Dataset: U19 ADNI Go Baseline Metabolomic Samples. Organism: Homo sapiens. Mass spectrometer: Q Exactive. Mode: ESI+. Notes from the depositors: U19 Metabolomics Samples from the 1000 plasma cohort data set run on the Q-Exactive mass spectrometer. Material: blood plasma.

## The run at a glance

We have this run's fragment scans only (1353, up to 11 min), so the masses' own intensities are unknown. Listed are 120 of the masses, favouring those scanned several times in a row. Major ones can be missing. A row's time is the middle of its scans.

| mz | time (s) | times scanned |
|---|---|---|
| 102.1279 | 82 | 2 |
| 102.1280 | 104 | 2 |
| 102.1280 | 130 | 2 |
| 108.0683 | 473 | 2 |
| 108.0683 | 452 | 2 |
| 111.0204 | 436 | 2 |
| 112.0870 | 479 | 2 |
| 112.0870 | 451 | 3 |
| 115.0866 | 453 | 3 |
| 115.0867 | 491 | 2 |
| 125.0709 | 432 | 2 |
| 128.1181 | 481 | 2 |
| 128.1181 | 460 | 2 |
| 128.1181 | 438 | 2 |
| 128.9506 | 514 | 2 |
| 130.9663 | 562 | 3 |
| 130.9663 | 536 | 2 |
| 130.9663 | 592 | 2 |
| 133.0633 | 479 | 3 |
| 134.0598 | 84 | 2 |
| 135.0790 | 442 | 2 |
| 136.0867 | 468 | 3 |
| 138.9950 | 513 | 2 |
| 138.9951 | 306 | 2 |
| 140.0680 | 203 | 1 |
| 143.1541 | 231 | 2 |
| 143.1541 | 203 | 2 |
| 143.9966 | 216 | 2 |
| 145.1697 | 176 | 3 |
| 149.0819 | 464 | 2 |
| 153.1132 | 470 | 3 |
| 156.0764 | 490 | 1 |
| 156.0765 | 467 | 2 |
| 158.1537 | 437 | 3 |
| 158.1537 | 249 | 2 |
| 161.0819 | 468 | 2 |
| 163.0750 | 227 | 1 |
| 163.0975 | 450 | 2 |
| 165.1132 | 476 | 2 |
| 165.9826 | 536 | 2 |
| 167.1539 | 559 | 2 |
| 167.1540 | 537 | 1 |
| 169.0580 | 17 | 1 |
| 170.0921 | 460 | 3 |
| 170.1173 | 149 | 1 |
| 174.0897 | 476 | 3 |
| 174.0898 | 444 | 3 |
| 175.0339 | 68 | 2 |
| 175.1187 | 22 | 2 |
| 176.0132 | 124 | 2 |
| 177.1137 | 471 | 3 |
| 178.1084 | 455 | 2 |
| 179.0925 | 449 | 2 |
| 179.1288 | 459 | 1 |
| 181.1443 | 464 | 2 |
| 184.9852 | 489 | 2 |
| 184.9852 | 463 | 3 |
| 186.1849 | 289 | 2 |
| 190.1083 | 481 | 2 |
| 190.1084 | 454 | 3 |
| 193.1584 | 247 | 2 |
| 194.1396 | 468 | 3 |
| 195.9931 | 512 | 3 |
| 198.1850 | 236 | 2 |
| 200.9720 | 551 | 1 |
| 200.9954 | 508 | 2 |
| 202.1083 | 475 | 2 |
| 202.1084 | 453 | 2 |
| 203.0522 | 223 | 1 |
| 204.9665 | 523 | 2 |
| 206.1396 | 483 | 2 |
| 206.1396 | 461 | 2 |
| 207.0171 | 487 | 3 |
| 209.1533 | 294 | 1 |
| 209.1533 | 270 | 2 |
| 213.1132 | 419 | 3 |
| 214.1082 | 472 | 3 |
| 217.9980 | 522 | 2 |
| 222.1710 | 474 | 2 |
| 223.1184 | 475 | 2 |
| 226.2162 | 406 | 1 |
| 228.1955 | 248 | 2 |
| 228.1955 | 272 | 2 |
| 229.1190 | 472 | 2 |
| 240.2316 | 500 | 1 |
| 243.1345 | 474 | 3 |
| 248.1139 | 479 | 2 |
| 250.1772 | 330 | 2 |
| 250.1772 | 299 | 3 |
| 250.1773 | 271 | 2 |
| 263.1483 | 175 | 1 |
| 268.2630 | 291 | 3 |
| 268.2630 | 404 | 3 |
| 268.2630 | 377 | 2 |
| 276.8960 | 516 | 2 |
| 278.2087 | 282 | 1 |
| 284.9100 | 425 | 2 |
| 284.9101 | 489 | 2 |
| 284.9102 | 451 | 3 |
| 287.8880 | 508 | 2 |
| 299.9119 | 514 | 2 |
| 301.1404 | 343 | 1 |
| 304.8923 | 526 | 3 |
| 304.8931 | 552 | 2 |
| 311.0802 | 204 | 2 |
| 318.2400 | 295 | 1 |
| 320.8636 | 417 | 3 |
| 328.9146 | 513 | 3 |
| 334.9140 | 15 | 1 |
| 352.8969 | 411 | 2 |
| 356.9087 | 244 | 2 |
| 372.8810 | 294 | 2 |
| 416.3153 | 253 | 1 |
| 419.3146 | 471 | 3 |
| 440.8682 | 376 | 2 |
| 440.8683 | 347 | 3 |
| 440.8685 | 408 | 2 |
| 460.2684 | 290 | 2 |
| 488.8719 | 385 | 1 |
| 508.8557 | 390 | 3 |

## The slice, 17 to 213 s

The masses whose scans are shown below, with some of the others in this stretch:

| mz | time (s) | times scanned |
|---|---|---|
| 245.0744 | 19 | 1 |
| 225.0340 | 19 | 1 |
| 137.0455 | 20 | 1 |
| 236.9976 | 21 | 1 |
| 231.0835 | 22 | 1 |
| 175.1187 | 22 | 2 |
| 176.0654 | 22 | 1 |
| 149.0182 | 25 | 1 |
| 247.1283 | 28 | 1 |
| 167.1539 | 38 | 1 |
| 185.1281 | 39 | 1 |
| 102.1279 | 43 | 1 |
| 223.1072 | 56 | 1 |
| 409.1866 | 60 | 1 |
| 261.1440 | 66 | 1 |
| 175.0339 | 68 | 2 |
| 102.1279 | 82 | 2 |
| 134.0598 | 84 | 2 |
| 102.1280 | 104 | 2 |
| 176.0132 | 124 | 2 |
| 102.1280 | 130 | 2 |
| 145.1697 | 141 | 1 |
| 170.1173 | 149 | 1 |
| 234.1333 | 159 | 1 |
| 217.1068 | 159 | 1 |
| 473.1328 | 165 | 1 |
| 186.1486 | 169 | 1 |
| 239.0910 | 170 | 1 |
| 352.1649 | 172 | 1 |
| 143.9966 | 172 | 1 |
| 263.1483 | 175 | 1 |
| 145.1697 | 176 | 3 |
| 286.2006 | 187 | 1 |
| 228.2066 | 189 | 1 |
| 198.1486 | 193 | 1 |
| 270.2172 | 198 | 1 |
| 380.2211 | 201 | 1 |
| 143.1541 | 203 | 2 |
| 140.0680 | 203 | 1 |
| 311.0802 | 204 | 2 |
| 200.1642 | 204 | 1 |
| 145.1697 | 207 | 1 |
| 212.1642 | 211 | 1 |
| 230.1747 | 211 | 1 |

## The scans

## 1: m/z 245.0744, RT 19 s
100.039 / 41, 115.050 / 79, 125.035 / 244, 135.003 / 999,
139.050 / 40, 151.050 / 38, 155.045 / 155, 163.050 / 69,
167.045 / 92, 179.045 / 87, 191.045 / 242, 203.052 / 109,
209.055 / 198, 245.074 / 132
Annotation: Likely formula C7H14N2O6 ([M+Na]+, ion C7H14N2NaO6+). Class: Organooxygen compounds. This ion alone may not settle the call.
Peak formulas, by exact mass: 100.039 C4H6NO2+; 115.050 C4H7N2O2+; 125.035 C5H5N2O2+; 135.003 C2H3N2O5+; 139.050 C6H7N2O2+; 155.045 C6H7N2O3+; 167.045 C7H7N2O3+; 203.052 C6H12NaO6+ loss of CH2N2; 245.074 C7H14N2NaO6+ (precursor)

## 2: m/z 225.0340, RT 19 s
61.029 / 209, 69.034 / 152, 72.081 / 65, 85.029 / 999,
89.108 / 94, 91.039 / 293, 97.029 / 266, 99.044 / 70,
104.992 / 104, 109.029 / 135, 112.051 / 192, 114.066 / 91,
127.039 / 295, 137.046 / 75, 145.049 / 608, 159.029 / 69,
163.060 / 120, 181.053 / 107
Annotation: Small ions: 159.029 C6H7O5+, 109.029 C6H5O2+, 99.044 C5H7O2+, 97.029 C5H5O2+, 85.029 C4H5O2+. Ranked ion formulas (unconfirmed): C7H14O4PS+, score 0.31. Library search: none.

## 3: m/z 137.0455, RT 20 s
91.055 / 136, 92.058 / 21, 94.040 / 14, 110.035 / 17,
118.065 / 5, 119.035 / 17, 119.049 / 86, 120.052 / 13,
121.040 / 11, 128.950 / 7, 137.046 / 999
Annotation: Ion formula C5H5N4O+; adduct and structure open.

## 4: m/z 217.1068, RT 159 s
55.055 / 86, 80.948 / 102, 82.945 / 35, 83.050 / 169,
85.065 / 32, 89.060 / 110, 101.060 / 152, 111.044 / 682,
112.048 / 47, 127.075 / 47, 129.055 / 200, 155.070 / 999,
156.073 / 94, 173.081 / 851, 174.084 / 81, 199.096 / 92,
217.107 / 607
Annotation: Ion formula C10H17O5+; adduct and structure open.
Peak formulas, by exact mass: 55.055 C4H7+; 83.050 C5H7O+; 89.060 C4H9O2+; 101.060 C5H9O2+; 111.044 C6H7O2+; 127.075 C7H11O2+ loss of C3H6O3; 129.055 C6H9O3+ loss of C4H8O2; 155.070 C8H11O3+ loss of C2H6O2; 173.081 C8H13O4+ loss of C2H4O; 199.096 C10H15O4+ loss of H2O; 217.107 C10H17O5+ (precursor)

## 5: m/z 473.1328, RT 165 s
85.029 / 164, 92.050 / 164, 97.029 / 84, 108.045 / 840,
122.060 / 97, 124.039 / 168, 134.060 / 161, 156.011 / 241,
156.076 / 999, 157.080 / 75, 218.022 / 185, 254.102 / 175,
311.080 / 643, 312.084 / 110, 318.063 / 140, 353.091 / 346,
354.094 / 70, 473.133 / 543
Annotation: Likely formula C18H24N4O9S ([M+H]+, ion C18H25N4O9S+). Class: Benzene and substituted derivatives.
Ranked candidates for C18H24N4O9S [M+H]+: COc1cc(NS(=O)(=O)c2ccc(NC3OC(CO)C(O)C(O)C3O)cc2)nc(OC)n1 (in silico): 0.18; none of these: 0.82
Peak formulas, by exact mass: 85.029 C4H5O2+; 92.050 C6H6N+; 97.029 C5H5O2+; 108.045 C6H6NO+; 122.060 C7H8NO+; 124.039 C6H6NO2+; 134.060 C8H8NO+; 156.011 C6H6NO2S+; 156.076 C6H10N3O2+; 218.022 C6H8N3O4S+; 254.102 C12H16NO5+; 311.080 C12H15N4O4S+; 318.063 C12H16NO7S+; 473.133 C18H25N4O9S+ (precursor)

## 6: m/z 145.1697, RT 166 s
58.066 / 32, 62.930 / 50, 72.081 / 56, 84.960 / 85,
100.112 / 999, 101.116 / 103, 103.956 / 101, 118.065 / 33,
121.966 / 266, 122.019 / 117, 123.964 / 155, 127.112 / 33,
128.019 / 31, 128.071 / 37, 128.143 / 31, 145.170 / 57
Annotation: Likely formula C8H20N2 ([M+H]+, ion C8H21N2+). Class: Organonitrogen compounds.
Ranked candidates for C8H20N2 [M+H]+: N,N'-diethylbutane-1,4-diamine, CCNCCCCNCC: 0.28; none of these: 0.72
Peak formulas, by exact mass: 72.081 C4H10N+ loss of C4H11N; 100.112 C6H14N+ loss of C2H7N; 145.170 C8H21N2+ (precursor)

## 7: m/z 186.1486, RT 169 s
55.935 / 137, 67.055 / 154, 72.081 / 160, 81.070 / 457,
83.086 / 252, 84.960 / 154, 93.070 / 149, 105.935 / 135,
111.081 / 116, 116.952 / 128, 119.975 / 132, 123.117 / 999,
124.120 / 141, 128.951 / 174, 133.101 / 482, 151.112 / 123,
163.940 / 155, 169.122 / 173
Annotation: Likely formula C10H16O2 ([M+NH4]+, ion C10H20NO2+).
Ranked candidates for C10H16O2 [M+NH4]+: 3,6-dimethyl-octahydro-1-benzofuran-2-one, CC1CCC2C(C1)OC(=O)C2C: 0.11; CC1COC(=O)C2C(C)CCC12: 0.07; Iridodial, CC(C=O)C1CCC(C)C1C=O: 0.06; none of these: 0.76
Peak formulas, by exact mass: 67.055 C5H7+; 81.070 C6H9+; 83.086 C6H11+; 93.070 C7H9+; 111.081 C7H11O+ loss of C3H9NO; 123.117 C9H15+ loss of CH5NO2; 133.101 C10H13+ loss of 2 H2O + NH3; 151.112 C10H15O+ loss of H2O + NH3; 169.122 C10H17O2+ loss of NH3

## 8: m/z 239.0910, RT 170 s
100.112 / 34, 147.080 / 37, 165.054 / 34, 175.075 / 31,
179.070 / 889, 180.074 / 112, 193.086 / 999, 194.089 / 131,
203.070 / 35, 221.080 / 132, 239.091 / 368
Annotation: Likely formula C12H14O5 ([M+H]+, ion C12H15O5+).
Ranked candidates for C12H14O5 [M+H]+: 3-carboxy-4-methyl-5-propylene-2-furanpropanoic acid, CC=Cc1oc(CCC(=O)O)c(C(=O)O)c1C: 0.20; 3,4-dimethyl-5-carboxyethyl-2-furanacrylic acid, Cc1c(C=CC(=O)O)oc(CCC(=O)O)c1C: 0.14; CC1=CC(=O)C(CC(=O)O)(CC(=O)O)C(C)=C1: 0.04; CC1=CC=C(C)C(CC(=O)O)(CC(=O)O)C1=O: 0.03; none of these: 0.59
Peak formulas, by exact mass: 179.070 C10H11O3+ loss of C2H4O2; 193.086 C11H13O3+ loss of CH2O2; 221.080 C12H13O4+ loss of H2O; 239.091 C12H15O5+ (precursor)

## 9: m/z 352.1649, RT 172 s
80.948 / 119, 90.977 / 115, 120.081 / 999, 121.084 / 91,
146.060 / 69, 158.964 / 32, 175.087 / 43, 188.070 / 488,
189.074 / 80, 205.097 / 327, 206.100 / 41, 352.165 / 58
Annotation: Neutral formula C20H21N3O3 ([M+H]+); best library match H-phe-trp-oh, SMILES NC(Cc1ccccc1)C(=O)NC(Cc1c[nH]c2ccccc12)C(=O)O. Compound class: Organic acids and derivatives > Carboxylic acids and derivatives.
Peak formulas, by exact mass: 120.081 C8H10N+ phenylalanine immonium; 146.060 C9H8NO+; 175.087 C10H11N2O+; 188.070 C11H10NO2+ (*C(Cc1c[nH]c2ccccc12)C(=O)O); 205.097 C11H13N2O2+ (*NC(Cc1c[nH]c2ccccc12)C(=O)O); 352.165 C20H22N3O3+ (precursor)

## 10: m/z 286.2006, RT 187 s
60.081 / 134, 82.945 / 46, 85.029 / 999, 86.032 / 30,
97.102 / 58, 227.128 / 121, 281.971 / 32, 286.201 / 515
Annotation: Fragments are those of a acylcarnitine. Mass fits CAR 8:1, C15H27NO4, as [M+H]+.
Peak formulas, by exact mass: 60.081 C3H10N+; 85.029 C4H5O2+; 97.102 C7H13+; 227.128 C12H19O4+ loss of C3H9N; 286.201 C15H28NO4+ (precursor)

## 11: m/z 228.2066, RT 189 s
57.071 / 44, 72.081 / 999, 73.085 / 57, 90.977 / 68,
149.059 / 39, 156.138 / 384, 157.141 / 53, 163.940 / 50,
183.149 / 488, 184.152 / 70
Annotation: Ion formula C12H26N3O+; adduct and structure open.
Peak formulas, by exact mass: 57.071 C4H9+; 72.081 C4H10N+; 156.138 C9H18NO+ loss of C3H8N2; 183.149 C10H19N2O+ loss of C2H7N

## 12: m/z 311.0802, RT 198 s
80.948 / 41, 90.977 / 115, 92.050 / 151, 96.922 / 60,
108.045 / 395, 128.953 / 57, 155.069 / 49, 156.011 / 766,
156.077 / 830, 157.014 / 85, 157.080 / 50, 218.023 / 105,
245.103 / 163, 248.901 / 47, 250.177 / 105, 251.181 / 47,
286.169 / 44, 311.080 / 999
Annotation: C12H14N4O4S, [M+H]+: Sulfadimethoxine or an isomer (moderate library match). COc1cc(NS(=O)(=O)c2ccc(N)cc2)nc(OC)n1 Alternative with the same formula: Sulfadoxine (COc1ncnc(NS(=O)(=O)c2ccc(N)cc2)c1OC). (Benzene and substituted derivatives).
Peak formulas, by exact mass: 92.050 C6H6N+; 108.045 C6H6NO+; 156.011 C6H6NO2S+; 156.077 C6H10N3O2+; 218.023 C6H8N3O4S+ loss of C6H7N; 245.103 C12H13N4O2+ loss of H2O2S; 311.080 C12H15N4O4S+ (precursor)

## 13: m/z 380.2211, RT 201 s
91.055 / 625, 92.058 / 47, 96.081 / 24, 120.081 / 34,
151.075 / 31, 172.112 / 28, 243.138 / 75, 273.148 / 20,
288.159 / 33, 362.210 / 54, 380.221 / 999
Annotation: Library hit: donepezil; C24H29NO3; [M+H]+; COc1cc2c(cc1OC)C(=O)C(CC1CCN(Cc3ccccc3)CC1)C2. Isomers are not excluded. Class: Piperidines.
Peak formulas, by exact mass: 91.055 C7H7+ benzyl/tropylium; 96.081 C6H10N+; 120.081 C8H10N+; 151.075 C9H11O2+; 172.112 C12H14N+; 243.138 C16H19O2+; 273.148 C17H21O3+; 288.159 C17H22NO3+ (*N1CCC(CC2Cc3cc(OC)c(OC)cc3C2=O)CC1); 362.210 C24H28NO2+ loss of H2O; 380.221 C24H30NO3+ (precursor)

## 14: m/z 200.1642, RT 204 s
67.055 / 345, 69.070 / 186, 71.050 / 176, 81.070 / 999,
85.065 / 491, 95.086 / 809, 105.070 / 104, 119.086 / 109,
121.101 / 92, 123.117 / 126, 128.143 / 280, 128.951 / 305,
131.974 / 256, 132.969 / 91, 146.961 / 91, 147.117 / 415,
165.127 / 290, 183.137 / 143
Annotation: Ion formula C11H22NO2+; adduct and structure open.
Peak formulas, by exact mass: 67.055 C5H7+; 69.070 C5H9+; 71.050 C4H7O+; 81.070 C6H9+; 85.065 C5H9O+; 95.086 C7H11+; 105.070 C8H9+; 119.086 C9H11+; 121.101 C9H13+; 123.117 C9H15+ loss of C2H7NO2; 147.117 C11H15+ loss of 2 H2O + NH3; 165.127 C11H17O+ loss of H2O + NH3; 183.137 C11H19O2+ loss of NH3

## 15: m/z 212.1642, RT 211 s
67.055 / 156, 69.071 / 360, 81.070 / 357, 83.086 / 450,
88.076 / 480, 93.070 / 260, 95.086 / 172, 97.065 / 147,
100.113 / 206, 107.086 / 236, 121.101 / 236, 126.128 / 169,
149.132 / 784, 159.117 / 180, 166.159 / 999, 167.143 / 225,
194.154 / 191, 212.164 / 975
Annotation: Ion formula C12H22NO2+; adduct and structure open.
Peak formulas, by exact mass: 67.055 C5H7+; 69.071 C5H9+; 81.070 C6H9+; 83.086 C6H11+; 88.076 C4H10NO+; 93.070 C7H9+; 95.086 C7H11+; 97.065 C6H9O+; 100.113 C6H14N+; 107.086 C8H11+; 121.101 C9H13+ loss of C3H9NO2; 126.128 C8H16N+ loss of C4H6O2; 149.132 C11H17+ loss of CH5NO2; 159.117 C12H15+ loss of 2 H2O + NH3; 166.159 C11H20N+ loss of CH2O2; 167.143 C11H19O+ loss of CH3NO; 194.154 C12H20NO+ loss of H2O; 212.164 C12H22NO2+ (precursor)

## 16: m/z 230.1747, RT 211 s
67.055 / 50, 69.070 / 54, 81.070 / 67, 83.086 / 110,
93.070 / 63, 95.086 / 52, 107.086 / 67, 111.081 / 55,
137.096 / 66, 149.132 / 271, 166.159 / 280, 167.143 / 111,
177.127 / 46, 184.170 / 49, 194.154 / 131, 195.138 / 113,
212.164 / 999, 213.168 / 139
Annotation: Likely formula C12H23NO3 ([M+H]+, ion C12H24NO3+). Class: Fatty Acyls.
Ranked candidates for C12H23NO3 [M+H]+: 12-amino-12-oxododecanoic acid, NC(=O)CCCCCCCCCCC(=O)O (in silico): 0.21; none of these: 0.79
Peak formulas, by exact mass: 67.055 C5H7+; 69.070 C5H9+; 81.070 C6H9+; 83.086 C6H11+; 93.070 C7H9+; 95.086 C7H11+; 107.086 C8H11+; 111.081 C7H11O+; 137.096 C9H13O+; 149.132 C11H17+; 166.159 C11H20N+ loss of CH2O2 + H2O; 167.143 C11H19O+ loss of CH5NO2; 177.127 C12H17O+ loss of 2 H2O + NH3; 184.170 C11H22NO+ loss of CH2O2; 194.154 C12H20NO+ loss of 2 H2O; 195.138 C12H19O2+ loss of H2O + NH3; 212.164 C12H22NO2+ loss of H2O

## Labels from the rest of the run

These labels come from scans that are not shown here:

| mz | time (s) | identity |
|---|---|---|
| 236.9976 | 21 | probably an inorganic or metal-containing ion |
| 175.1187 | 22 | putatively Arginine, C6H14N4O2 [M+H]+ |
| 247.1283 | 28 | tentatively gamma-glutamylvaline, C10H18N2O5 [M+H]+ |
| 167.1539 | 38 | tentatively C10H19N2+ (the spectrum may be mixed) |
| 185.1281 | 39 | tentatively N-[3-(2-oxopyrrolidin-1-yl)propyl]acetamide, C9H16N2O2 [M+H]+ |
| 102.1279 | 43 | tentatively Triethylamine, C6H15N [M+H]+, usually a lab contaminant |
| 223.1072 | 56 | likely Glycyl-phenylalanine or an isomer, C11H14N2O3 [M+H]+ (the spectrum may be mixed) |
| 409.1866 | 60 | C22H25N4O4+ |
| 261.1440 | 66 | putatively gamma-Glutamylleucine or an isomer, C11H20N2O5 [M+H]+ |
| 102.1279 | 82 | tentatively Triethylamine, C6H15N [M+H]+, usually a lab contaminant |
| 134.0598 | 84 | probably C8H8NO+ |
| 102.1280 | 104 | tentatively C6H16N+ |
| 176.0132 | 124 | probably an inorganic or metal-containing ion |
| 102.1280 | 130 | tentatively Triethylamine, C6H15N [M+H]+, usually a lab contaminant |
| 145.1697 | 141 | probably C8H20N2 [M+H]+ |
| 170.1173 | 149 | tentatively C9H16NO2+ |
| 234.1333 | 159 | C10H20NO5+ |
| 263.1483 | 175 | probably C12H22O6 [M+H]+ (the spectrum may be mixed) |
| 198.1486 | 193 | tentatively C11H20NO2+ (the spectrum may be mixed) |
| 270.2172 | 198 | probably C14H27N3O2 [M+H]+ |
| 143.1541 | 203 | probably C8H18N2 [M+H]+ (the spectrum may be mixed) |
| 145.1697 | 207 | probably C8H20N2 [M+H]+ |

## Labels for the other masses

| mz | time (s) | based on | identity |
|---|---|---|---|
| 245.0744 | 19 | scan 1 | probably C7H14N2O6 [M+Na]+ |
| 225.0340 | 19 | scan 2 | unassigned |
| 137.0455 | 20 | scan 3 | probably C5H5N4O+ |
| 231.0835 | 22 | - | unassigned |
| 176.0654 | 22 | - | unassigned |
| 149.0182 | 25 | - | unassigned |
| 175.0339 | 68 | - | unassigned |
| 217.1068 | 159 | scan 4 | C10H17O5+ |
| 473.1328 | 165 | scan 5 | probably C18H24N4O9S [M+H]+ |
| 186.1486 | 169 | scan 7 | probably C10H16O2 [M+NH4]+ |
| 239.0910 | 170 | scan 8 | probably C12H14O5 [M+H]+ |
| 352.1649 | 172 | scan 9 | putatively H-phe-trp-oh, C20H21N3O3 [M+H]+ |
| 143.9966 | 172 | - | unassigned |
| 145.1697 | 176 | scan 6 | probably C8H20N2 [M+H]+ |
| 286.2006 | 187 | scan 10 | CAR 8:1, C15H27NO4 [M+H]+ |
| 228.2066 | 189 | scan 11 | C12H26N3O+ |
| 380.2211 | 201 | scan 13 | putatively donepezil, C24H29NO3 [M+H]+ |
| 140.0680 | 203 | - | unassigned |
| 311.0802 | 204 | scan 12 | tentatively Sulfadimethoxine or an isomer, C12H14N4O4S [M+H]+, often an added standard |
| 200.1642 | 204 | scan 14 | C11H22NO2+ |
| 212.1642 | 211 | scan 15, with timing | probably [M+H-H2O]+ of the molecule that gives 230.1747 (C12H23NO3) |
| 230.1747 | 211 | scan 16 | probably C12H23NO3 [M+H]+ |

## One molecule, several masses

- At 211 s, 2 masses probably come from one molecule, C12H23NO3: 230.1747 [M+H]+ and 212.1642 [M+H-H2O]+.